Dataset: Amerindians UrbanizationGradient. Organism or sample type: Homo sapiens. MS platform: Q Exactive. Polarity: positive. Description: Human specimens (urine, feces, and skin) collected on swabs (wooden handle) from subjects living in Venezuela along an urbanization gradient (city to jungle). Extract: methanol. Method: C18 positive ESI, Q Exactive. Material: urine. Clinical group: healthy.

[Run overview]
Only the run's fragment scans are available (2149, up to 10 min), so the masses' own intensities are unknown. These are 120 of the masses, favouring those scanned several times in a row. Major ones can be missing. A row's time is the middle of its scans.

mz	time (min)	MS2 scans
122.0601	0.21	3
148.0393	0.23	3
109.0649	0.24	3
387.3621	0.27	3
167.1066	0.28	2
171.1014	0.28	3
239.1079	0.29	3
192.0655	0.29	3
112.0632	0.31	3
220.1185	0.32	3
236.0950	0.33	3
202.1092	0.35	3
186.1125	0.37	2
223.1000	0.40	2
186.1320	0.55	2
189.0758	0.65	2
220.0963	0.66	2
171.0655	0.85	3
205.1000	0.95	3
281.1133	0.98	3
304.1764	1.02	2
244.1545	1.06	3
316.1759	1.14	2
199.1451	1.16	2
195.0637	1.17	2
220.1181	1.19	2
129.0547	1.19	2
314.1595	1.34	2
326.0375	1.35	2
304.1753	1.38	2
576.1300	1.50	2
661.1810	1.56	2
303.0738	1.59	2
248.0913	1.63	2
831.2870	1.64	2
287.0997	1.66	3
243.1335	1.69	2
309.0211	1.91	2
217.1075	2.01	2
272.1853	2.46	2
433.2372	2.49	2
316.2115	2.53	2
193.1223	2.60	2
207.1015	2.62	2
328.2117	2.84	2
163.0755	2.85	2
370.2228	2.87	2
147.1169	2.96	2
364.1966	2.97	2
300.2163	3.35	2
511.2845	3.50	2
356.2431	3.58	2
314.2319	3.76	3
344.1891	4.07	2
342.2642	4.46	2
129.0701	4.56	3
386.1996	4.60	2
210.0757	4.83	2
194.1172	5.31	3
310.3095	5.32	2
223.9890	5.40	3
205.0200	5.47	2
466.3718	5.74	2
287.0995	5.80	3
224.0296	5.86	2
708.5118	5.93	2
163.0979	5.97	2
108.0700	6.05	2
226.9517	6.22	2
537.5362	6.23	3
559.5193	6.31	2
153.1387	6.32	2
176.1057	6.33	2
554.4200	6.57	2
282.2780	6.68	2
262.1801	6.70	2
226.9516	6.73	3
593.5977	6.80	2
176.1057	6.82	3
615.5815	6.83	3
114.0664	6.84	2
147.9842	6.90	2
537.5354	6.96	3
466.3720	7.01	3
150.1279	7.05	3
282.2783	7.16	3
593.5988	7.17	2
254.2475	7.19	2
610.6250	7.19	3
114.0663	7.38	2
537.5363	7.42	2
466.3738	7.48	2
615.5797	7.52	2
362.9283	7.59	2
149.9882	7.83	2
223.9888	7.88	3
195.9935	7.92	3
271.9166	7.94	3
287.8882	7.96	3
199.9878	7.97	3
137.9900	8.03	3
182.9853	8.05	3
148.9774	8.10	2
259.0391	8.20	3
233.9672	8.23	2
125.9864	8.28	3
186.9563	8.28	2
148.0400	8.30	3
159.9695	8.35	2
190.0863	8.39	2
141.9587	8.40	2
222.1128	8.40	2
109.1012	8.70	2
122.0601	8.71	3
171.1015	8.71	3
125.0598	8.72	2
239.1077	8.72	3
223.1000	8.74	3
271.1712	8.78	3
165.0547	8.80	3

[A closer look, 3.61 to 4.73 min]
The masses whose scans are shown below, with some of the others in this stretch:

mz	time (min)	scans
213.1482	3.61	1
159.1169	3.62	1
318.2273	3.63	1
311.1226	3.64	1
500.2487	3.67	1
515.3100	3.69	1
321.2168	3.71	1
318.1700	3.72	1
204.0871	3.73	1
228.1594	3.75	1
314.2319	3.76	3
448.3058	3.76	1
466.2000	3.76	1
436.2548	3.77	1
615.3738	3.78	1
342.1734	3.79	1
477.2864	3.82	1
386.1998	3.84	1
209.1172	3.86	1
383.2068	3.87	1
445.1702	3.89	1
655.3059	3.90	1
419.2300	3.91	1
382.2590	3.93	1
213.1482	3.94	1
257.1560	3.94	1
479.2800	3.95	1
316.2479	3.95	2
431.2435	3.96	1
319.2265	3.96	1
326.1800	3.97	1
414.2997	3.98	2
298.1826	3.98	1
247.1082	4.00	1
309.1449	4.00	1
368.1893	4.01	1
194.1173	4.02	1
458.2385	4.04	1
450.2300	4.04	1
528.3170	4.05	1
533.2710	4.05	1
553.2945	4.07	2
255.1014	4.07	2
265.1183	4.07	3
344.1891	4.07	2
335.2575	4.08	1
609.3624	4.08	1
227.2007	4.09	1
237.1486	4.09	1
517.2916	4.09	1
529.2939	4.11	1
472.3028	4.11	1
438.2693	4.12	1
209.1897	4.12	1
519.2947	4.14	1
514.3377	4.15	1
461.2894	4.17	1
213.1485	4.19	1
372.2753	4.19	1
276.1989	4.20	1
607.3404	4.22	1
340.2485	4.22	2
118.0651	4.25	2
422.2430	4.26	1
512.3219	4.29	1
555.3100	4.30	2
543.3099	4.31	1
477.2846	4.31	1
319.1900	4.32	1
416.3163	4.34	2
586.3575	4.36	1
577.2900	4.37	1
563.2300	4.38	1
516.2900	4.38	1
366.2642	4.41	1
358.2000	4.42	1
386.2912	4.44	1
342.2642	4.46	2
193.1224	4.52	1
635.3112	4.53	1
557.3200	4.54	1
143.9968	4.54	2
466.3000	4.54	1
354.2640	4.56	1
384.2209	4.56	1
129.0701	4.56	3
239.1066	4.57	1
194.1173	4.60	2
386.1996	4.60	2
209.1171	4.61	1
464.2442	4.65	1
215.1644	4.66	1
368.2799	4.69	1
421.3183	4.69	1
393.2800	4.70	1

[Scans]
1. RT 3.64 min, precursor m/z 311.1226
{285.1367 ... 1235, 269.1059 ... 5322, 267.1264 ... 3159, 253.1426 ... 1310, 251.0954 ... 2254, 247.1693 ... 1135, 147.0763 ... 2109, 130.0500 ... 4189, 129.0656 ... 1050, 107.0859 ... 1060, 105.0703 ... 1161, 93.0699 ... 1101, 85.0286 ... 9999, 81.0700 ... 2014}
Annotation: Small ions: 147.0763 C5H11N2O3+, 130.0500 C5H8NO3+, 105.0703 C8H9+, 85.0286 C4H5O2+, 81.0700 C6H9+.

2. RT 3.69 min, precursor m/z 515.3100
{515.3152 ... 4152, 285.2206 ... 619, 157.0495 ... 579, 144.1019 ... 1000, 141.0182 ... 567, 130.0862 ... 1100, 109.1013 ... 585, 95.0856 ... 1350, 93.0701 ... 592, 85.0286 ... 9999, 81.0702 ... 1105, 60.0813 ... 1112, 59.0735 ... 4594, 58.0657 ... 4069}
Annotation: Small ions: 95.0856 C7H11+, 85.0286 C4H5O2+, 81.0702 C6H9+, 60.0813 C3H10N+, 58.0657 C3H8N+. Ranked ion formulas (unconfirmed): C29H43N2O6+, score 0.11.

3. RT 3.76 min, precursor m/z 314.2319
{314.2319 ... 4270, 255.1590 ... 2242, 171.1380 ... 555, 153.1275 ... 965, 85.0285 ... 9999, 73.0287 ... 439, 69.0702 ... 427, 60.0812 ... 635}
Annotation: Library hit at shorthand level: CAR 10:1 | C17H32NO4 | [M]+. Double-bond position and branching are not determined. Compound class: acylcarnitine.

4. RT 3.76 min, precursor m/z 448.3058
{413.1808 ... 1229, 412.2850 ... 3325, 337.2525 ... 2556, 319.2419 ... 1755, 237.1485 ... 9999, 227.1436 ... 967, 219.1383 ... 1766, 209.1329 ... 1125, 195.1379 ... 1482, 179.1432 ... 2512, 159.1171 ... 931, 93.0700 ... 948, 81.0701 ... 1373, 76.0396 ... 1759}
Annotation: Composition C26H42NO5+; not identified further. Likely class: Steroids and steroid derivatives.

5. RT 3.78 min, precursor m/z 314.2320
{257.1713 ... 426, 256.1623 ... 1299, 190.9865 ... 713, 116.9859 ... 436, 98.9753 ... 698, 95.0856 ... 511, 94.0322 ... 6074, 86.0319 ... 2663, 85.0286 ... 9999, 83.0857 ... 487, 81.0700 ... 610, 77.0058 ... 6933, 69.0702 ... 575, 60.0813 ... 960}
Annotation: [M+H]+ of CAR 10:1, C17H31NO4 (rule-based lipid annotation). The chain is known only by its carbons and double bonds.

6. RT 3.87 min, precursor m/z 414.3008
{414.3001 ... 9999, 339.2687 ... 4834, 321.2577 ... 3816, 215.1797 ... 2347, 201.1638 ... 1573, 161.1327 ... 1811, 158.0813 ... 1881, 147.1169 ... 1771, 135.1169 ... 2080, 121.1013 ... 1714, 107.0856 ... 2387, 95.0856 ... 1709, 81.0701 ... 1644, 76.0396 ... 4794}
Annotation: Fragments: 339.2687 C24H35O+, 321.2577 C24H33+, 107.0856 C8H11+, 76.0396 C2H6NO2+. Composition C26H40NO3+; not identified further. Likely class: Steroids and steroid derivatives.

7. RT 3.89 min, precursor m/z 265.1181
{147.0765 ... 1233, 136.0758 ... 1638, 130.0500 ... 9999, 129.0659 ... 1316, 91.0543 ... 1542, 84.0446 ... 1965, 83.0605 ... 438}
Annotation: Neutral formula C13H16N2O4 ([M+H]+); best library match Phenylacetylglutamine, SMILES NC(=O)CCC(NC(=O)Cc1ccccc1)C(=O)O.

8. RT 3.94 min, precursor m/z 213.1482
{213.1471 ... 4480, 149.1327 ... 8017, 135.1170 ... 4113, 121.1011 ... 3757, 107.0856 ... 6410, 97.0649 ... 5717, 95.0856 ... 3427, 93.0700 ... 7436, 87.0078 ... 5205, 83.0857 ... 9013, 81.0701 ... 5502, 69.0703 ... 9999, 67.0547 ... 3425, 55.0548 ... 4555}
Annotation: Composition C12H21O3+; not identified further.

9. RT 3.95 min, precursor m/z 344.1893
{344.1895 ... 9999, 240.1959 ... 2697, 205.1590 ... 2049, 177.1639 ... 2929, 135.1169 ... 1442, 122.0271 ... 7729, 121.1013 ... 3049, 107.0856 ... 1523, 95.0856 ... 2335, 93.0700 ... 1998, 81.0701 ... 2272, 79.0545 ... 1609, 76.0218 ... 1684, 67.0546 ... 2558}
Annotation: Composition C17H30NO4S+; not identified further. Likely class: Carboxylic acids and derivatives.

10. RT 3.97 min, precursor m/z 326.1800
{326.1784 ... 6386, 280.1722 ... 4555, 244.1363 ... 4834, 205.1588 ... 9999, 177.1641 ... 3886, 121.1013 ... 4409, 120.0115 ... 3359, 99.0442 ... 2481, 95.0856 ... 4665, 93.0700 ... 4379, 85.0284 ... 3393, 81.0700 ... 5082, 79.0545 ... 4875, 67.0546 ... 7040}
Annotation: Best ion formula, uncertain: C17H28NO3S+.

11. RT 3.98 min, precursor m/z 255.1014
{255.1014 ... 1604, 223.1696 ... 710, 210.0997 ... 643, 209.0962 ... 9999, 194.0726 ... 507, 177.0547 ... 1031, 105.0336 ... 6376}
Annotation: C16H14O3, [M+H]+: Ketoprofen or an isomer (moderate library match). CC(C(=O)O)c1cccc(C(=O)c2ccccc2)c1

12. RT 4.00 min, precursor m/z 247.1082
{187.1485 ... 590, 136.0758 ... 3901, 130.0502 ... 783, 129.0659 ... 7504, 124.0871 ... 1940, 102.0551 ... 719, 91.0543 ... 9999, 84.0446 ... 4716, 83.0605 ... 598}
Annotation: [M+H]+, C13H14N2O3, O=C1CCC(NC(=O)Cc2ccccc2)C(=O)N1, Antineoplaston A10 [level 2] No standard was run, so an isomer is possible. Class: Carboxylic acids and derivatives.

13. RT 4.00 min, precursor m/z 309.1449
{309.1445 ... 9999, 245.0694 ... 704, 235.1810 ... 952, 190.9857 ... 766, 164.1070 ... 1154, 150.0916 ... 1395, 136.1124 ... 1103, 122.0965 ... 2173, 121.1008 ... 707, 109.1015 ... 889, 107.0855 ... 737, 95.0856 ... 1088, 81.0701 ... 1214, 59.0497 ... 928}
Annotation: Small ions: 136.1124 C9H14N+, 122.0965 C8H12N+, 95.0856 C7H11+, 81.0701 C6H9+, 59.0497 C3H7O+. Ranked ion formulas (unconfirmed): C15H21N2O5+, score 0.38.

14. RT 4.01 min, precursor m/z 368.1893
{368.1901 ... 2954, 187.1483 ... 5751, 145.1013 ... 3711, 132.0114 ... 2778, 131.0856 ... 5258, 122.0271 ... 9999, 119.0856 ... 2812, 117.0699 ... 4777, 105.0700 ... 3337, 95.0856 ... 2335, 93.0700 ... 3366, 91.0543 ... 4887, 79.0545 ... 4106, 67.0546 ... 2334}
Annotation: Assigned product ions: 187.1483 C14H19+, 131.0856 C10H11+, 122.0271 C3H8NO2S+, 117.0699 C9H9+, 91.0543 C7H7+, 79.0545 C6H7+. C19H30NO4S+; most likely C19H29NO4S as [M+H]+. No structure assigned.

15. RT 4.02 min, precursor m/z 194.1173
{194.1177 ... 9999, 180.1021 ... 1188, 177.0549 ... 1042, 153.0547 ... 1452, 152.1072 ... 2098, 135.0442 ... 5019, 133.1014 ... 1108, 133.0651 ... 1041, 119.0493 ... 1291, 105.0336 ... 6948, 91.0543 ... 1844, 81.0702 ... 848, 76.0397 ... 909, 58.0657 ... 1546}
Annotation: Losses from the precursor: C2H2O to 152.1072, C3H9N to 135.0442. Best ion formula, uncertain: C11H16NO2+.

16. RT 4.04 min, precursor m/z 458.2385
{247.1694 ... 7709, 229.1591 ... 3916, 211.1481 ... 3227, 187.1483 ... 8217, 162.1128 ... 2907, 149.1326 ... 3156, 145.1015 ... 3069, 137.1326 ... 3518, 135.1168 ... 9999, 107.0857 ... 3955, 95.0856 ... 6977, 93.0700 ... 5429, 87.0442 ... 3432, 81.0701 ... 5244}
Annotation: Best ion formula, uncertain: C22H36NO9+.

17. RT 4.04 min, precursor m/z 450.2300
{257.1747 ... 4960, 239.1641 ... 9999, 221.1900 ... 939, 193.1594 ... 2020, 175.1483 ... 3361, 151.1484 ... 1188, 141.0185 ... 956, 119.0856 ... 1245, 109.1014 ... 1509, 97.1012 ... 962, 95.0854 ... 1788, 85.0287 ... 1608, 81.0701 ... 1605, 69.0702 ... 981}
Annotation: Small ions: 119.0856 C9H11+, 109.1014 C8H13+, 95.0854 C7H11+, 85.0287 C4H5O2+, 81.0701 C6H9+. Ranked ion formulas (unconfirmed): C24H36NO5S+, score 0.28.

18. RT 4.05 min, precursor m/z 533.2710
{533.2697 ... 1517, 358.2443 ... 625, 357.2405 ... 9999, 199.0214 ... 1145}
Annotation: Losses from the precursor: C6H8O6 to 357.2405. C27H42NaO9+; most likely C27H42O9 as [M+Na]+. No structure assigned. Likely class: Steroids and steroid derivatives.
Chance of each structure for C27H42O9 [M+Na]+:
0.08 17alpha-hydroxypregnanolone glucuronide, CC(=O)C1(O)CCC2C3CCC4CC(OC5OC(C(=O)O)C(O)C(O)C5O)CCC4(C)C3CCC21C
0.06 CC12CCC(O)CC1CCC1C2CCC2(C)C(C(=O)COC3OC(C(=O)O)C(O)C(O)C3O)CCC12
0.86 none of these

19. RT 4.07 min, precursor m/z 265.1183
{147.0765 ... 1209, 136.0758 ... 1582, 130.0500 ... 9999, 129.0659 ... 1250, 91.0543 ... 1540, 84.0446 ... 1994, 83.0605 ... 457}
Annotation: Neutral losses: C5H7NO3 (pyroglutamic acid) to 136.0758. Diagnostic: 91.0543 benzyl/tropylium. [M+H]+, C13H16N2O4, NC(=O)CCC(NC(=O)Cc1ccccc1)C(=O)O, Phenylacetylglutamine [level 2]

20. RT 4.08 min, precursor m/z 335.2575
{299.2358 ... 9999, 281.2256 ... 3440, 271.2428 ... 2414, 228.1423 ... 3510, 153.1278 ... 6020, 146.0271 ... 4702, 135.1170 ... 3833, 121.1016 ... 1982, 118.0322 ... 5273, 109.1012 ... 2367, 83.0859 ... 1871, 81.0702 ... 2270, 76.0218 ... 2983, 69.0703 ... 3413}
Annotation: Losses from the precursor: 2 H2O to 299.2358, 3 H2O to 281.2256, CH2O2 + H2O to 271.2428. Peaks explained: 299.2358 C21H31O+, 281.2256 C21H29+, 153.1278 C10H17O+, 135.1170 C10H15+. C21H35O3+; most likely C21H34O3 as [M+H]+. No structure assigned.
Chance of each structure for C21H34O3 [M+H]+:
0.18 CC(=O)C1CCC2C3CC(O)C4CC(O)CCC4(C)C3CCC12C
0.09 5alpha-pregnan-3alpha,11beta-diol-20-one, CC(=O)C1CCC2C3CCC4CC(O)CCC4(C)C3C(O)CC12C
0.08 3alpha,12alpha-Dihydroxy-5beta-pregnan-20-one, CC(=O)C1CCC2C3CCC4CC(O)CCC4(C)C3CC(O)C12C
0.07 CC(=O)C1(O)CCC2C3CCC4CC(O)CCC4(C)C3CCC21C
0.58 none of these

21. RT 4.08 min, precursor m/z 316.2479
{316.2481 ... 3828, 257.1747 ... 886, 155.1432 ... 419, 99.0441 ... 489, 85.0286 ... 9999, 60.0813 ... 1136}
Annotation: Lipid CAR 10:0 (C17H33NO4, [M+H]+), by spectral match. (acylcarnitine)

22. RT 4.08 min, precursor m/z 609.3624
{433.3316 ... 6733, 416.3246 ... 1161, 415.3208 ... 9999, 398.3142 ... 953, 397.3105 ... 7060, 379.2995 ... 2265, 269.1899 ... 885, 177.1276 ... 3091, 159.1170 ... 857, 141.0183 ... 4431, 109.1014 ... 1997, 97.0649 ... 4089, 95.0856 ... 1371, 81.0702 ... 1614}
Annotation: Losses from the precursor: C6H8O6 to 433.3316. Assigned ions: 433.3316 C27H45O4+, 415.3208 C27H43O3+, 397.3105 C27H41O2+. C33H53O10+; most likely C33H52O10 as [M+H]+. No structure assigned.

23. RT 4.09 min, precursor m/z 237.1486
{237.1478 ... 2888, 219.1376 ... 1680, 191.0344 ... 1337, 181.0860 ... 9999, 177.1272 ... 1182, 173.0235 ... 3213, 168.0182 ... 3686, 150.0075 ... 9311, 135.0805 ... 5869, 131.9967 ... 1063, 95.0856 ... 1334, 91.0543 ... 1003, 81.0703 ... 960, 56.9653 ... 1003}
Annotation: Composition C14H21O3+; not identified further.

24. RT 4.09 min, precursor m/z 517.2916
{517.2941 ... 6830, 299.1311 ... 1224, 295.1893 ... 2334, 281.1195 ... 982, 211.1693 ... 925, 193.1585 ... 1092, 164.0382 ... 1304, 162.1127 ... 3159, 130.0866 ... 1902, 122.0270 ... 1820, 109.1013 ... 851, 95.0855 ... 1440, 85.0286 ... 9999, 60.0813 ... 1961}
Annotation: Assigned ions: 295.1893 C17H27O4+, 162.1127 C7H16NO3+, 130.0866 C6H12NO2+, 122.0270 C3H8NO2S+, 85.0286 C4H5O2+, 60.0813 C3H10N+. Best ion formula, uncertain: C25H45N2O7S+.

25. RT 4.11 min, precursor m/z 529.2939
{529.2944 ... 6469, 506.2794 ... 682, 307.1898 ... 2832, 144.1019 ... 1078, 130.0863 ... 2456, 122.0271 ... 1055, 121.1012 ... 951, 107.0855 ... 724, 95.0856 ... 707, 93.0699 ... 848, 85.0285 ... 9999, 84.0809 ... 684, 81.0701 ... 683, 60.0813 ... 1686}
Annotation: Small ions: 121.1012 C9H13+, 107.0855 C8H11+, 93.0699 C7H9+, 85.0285 C4H5O2+, 60.0813 C3H10N+. Ranked ion formulas (unconfirmed): C26H45N2O7S+, score 0.21.

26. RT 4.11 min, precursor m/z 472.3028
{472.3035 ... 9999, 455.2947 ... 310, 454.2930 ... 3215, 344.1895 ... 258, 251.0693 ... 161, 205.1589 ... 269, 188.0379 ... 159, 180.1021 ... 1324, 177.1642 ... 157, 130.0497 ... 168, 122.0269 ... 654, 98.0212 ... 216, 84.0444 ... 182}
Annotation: Losses from the precursor: H2O to 454.2930. [M+Na]+ of C26H43NO5; a weak lead is Glycoursodeoxycholic acid, CC(CCC(=O)NCC(=O)O)C1CCC2C3C(O)CC4CC(O)CCC4(C)C3CCC12C or something close to it. Likely class: Steroids and steroid derivatives.
Chance of each structure for C26H43NO5 [M+Na]+:
0.10 Glycoursodeoxycholic acid, CC(CCC(=O)NCC(=O)O)C1CCC2C3C(O)CC4CC(O)CCC4(C)C3CCC12C
0.08 glycodeoxycholic acid, CC(CCC(=O)NCC(=O)O)C1CCC2C3CCC4CC(O)CCC4(C)C3CC(O)C12C
0.05 Glycohyodeoxycholic acid, CC(CCC(=O)NCC(=O)O)C1CCC2C3CC(O)C4CC(O)CCC4(C)C3CCC12C
0.77 none of these

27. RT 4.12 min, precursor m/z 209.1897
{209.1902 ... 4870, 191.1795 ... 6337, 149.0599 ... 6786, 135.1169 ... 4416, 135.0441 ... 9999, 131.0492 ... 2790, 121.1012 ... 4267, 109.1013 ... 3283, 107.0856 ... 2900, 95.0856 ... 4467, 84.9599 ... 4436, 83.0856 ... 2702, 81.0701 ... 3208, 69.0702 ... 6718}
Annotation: Losses from the precursor: H2O to 191.1795. Composition C14H25O+; not identified further.

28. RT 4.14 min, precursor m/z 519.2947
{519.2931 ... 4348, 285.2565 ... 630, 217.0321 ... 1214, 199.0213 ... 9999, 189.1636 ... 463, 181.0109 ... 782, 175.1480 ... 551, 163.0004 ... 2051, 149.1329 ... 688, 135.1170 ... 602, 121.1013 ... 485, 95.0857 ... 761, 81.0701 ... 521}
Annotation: [M+Na]+ of C27H44O8; probably Pregnanediol glucuronide, CC(O)C1CCC2C3CCC4CC(OC5OC(C(=O)O)C(O)C(O)C5O)CCC4(C)C3CCC12C or a near isomer. Likely class: Steroids and steroid derivatives.

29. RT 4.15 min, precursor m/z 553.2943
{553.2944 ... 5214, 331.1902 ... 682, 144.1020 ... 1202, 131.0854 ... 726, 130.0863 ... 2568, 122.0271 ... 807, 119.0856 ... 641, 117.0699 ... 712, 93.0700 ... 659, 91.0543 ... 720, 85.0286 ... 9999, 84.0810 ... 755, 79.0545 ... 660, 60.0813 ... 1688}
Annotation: Small ions: 131.0854 C10H11+, 91.0543 C7H7+, 85.0286 C4H5O2+, 84.0810 C5H10N+, 60.0813 C3H10N+. Ranked ion formulas (unconfirmed): C28H45N2O7S+, score 0.10.

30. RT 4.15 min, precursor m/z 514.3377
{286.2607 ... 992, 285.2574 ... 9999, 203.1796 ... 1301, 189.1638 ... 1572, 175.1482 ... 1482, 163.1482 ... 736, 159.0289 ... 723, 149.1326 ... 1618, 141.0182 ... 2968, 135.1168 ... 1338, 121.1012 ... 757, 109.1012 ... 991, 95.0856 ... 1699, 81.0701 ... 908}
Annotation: Appears at about the same time as scan 28, and the two masses fit one molecule, C27H44O8, as [M+Na]+ there and [M+NH4]+ here. Fragments: 285.2574 C21H33+, 189.1638 C14H21+, 175.1482 C13H19+, 149.1326 C11H17+, 141.0182 C6H5O4+, 95.0856 C7H11+. [M+NH4]+ of C27H44O8; a weak lead is Pregnanediol glucuronide, CC(O)C1CCC2C3CCC4CC(OC5OC(C(=O)O)C(O)C(O)C5O)CCC4(C)C3CCC12C or something close to it. Likely class: Steroids and steroid derivatives.

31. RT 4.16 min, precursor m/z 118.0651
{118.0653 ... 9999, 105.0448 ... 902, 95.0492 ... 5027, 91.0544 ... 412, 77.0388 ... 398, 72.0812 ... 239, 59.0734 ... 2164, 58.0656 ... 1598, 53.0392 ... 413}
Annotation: Assigned product ions: 91.0544 C7H7+, 77.0388 C6H5+, 53.0392 C4H5+. Composition C8H8N+; not identified further.

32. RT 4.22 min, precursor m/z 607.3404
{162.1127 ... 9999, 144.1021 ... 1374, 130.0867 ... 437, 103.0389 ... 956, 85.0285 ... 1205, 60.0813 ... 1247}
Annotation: Small ions: 103.0389 C4H7O3+, 85.0285 C4H5O2+, 60.0813 C3H10N+. Ranked ion formulas (unconfirmed): C32H51N2O7S+, score 0.09.

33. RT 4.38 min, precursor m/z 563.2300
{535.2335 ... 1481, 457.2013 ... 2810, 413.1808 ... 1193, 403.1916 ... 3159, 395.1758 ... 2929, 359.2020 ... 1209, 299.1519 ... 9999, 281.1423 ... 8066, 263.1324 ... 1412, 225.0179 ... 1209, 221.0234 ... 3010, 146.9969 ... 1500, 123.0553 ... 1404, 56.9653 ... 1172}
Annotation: Losses from the precursor: CO to 535.2335.

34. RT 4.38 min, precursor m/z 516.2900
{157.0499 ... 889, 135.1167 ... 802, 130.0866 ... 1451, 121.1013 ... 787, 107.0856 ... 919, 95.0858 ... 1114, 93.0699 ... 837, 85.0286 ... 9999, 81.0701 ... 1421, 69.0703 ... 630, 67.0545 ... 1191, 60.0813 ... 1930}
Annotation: Small ions: 130.0866 C6H12NO2+, 85.0286 C4H5O2+, 81.0701 C6H9+, 67.0545 C5H7+, 60.0813 C3H10N+.

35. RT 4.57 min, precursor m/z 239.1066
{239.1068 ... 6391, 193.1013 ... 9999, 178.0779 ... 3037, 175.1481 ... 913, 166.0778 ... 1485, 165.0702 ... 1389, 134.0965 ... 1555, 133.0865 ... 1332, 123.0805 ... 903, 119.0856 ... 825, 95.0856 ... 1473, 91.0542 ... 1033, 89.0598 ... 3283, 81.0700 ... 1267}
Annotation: Losses from the precursor: CH2O2 to 193.1013. C16H15O2+; most likely C16H14O2 as [M+H]+. No structure assigned.
Chance of each structure:
0.13 Cicloprofen, CC(C(=O)O)c1ccc2c(c1)Cc1ccccc1-2 as [M+H]+
0.05 2-[4-[hydroxy(phenyl)methyl]phenyl]propanoic acid, CC(C(=O)O)c1ccc(C(O)c2ccccc2)cc1 as [M+H-H2O]+
0.82 none of these

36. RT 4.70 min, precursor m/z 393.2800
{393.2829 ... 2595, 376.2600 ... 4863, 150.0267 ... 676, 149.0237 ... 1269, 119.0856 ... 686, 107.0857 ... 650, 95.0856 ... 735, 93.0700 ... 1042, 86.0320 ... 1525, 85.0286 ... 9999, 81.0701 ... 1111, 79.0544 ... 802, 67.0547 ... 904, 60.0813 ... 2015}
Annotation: Small ions: 93.0700 C7H9+, 85.0286 C4H5O2+, 81.0701 C6H9+, 67.0547 C5H7+, 60.0813 C3H10N+.

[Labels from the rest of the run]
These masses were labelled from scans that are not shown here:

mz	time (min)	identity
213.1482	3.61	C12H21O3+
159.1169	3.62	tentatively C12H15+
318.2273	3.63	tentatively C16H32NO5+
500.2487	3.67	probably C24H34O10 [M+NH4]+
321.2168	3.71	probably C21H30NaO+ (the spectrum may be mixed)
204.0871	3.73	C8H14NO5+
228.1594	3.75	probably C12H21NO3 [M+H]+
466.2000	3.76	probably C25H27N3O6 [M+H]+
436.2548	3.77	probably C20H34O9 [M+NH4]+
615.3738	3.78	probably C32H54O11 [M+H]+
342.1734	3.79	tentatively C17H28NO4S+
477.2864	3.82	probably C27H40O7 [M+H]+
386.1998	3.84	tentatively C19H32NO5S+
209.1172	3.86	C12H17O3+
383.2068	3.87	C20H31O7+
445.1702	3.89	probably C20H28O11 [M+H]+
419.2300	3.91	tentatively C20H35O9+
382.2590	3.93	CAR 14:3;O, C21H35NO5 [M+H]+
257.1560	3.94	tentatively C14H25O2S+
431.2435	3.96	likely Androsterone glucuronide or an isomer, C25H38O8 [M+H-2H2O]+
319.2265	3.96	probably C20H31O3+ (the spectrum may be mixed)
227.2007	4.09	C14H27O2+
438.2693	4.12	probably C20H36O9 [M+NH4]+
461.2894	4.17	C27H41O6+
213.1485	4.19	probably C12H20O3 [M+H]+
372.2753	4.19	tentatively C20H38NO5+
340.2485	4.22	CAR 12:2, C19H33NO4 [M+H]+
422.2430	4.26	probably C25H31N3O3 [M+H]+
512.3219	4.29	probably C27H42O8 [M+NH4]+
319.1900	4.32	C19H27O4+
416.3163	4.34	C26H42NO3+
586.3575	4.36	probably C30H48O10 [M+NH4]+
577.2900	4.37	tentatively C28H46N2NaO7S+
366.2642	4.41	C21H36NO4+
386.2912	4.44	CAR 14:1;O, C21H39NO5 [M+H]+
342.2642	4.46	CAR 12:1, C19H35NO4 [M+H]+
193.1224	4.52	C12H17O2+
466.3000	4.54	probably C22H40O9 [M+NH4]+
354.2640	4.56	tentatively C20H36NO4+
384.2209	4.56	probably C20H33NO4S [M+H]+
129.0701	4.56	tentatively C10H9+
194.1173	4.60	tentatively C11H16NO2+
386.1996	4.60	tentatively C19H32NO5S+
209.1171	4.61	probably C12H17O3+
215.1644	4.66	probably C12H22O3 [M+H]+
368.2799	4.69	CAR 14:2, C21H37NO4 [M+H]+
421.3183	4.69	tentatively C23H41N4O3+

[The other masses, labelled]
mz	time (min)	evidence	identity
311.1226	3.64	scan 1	no label
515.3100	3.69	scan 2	no label
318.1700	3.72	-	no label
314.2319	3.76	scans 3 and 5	putatively CAR 10:1, C17H32NO4 [M]+
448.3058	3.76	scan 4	C26H42NO5+
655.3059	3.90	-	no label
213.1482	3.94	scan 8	C12H21O3+
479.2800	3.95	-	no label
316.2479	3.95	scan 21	putatively CAR 10:0, C17H33NO4 [M+H]+
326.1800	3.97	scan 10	tentatively C17H28NO3S+
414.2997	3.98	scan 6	C26H40NO3+
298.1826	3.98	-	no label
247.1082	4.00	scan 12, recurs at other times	putatively Antineoplaston A10, C13H14N2O3 [M+H]+ (perhaps background, or a peak's tail)
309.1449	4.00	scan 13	no label
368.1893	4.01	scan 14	probably C19H29NO4S [M+H]+
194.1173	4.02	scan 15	tentatively C11H16NO2+
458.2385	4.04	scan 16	tentatively C22H36NO9+
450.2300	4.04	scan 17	no label
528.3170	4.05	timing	probably [M+NH4]+ of the molecule that gives 533.2710 (C27H42O9)
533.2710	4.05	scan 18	probably C27H42O9 [M+Na]+
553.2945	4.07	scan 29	no label
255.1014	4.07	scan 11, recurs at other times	tentatively Ketoprofen or an isomer, C16H14O3 [M+H]+ (perhaps background, or a peak's tail)
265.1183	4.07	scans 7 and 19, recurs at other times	putatively Phenylacetylglutamine, C13H16N2O4 [M+H]+ (perhaps background, or a peak's tail)
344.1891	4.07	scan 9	C17H30NO4S+
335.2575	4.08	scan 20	probably C21H34O3 [M+H]+
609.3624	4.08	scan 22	probably C33H52O10 [M+H]+
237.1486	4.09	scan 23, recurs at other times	C14H21O3+ (perhaps background, or a peak's tail)
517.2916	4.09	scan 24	tentatively C25H45N2O7S+
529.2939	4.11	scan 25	no label
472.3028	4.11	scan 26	tentatively Glycoursodeoxycholic acid or an isomer, C26H43NO5 [M+Na]+
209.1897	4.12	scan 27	C14H25O+
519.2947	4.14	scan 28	likely Pregnanediol glucuronide or an isomer, C27H44O8 [M+Na]+
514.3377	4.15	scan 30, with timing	probably [M+NH4]+ of the molecule that gives 519.2947 (likely Pregnanediol glucuronide or an isomer)
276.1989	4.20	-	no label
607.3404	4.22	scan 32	no label
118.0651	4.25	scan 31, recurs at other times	probably C8H8N+ (perhaps background, or a peak's tail)
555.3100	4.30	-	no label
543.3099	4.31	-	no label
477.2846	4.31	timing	probably [M+H-H2O]+ of the molecule that gives 512.3219 (C27H42O8)
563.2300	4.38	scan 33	no label
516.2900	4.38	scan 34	no label
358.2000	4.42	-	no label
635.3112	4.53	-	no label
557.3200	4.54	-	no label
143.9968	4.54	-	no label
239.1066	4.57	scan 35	probably C16H14O2 [M+H]+
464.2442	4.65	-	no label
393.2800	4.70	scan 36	no label

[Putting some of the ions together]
- At 4.05 min, 2 masses probably come from one molecule, C27H42O9: 533.2710 [M+Na]+ and 528.3170 [M+NH4]+.
- At 4.14 min, 2 masses probably come from one molecule, likely Pregnanediol glucuronide or an isomer (C27H44O8): 519.2947 [M+Na]+ and 514.3377 [M+NH4]+.
- At 4.29 min, 2 masses probably come from one molecule, C27H42O8: 512.3219 [M+NH4]+ and 477.2846 [M+H-H2O]+.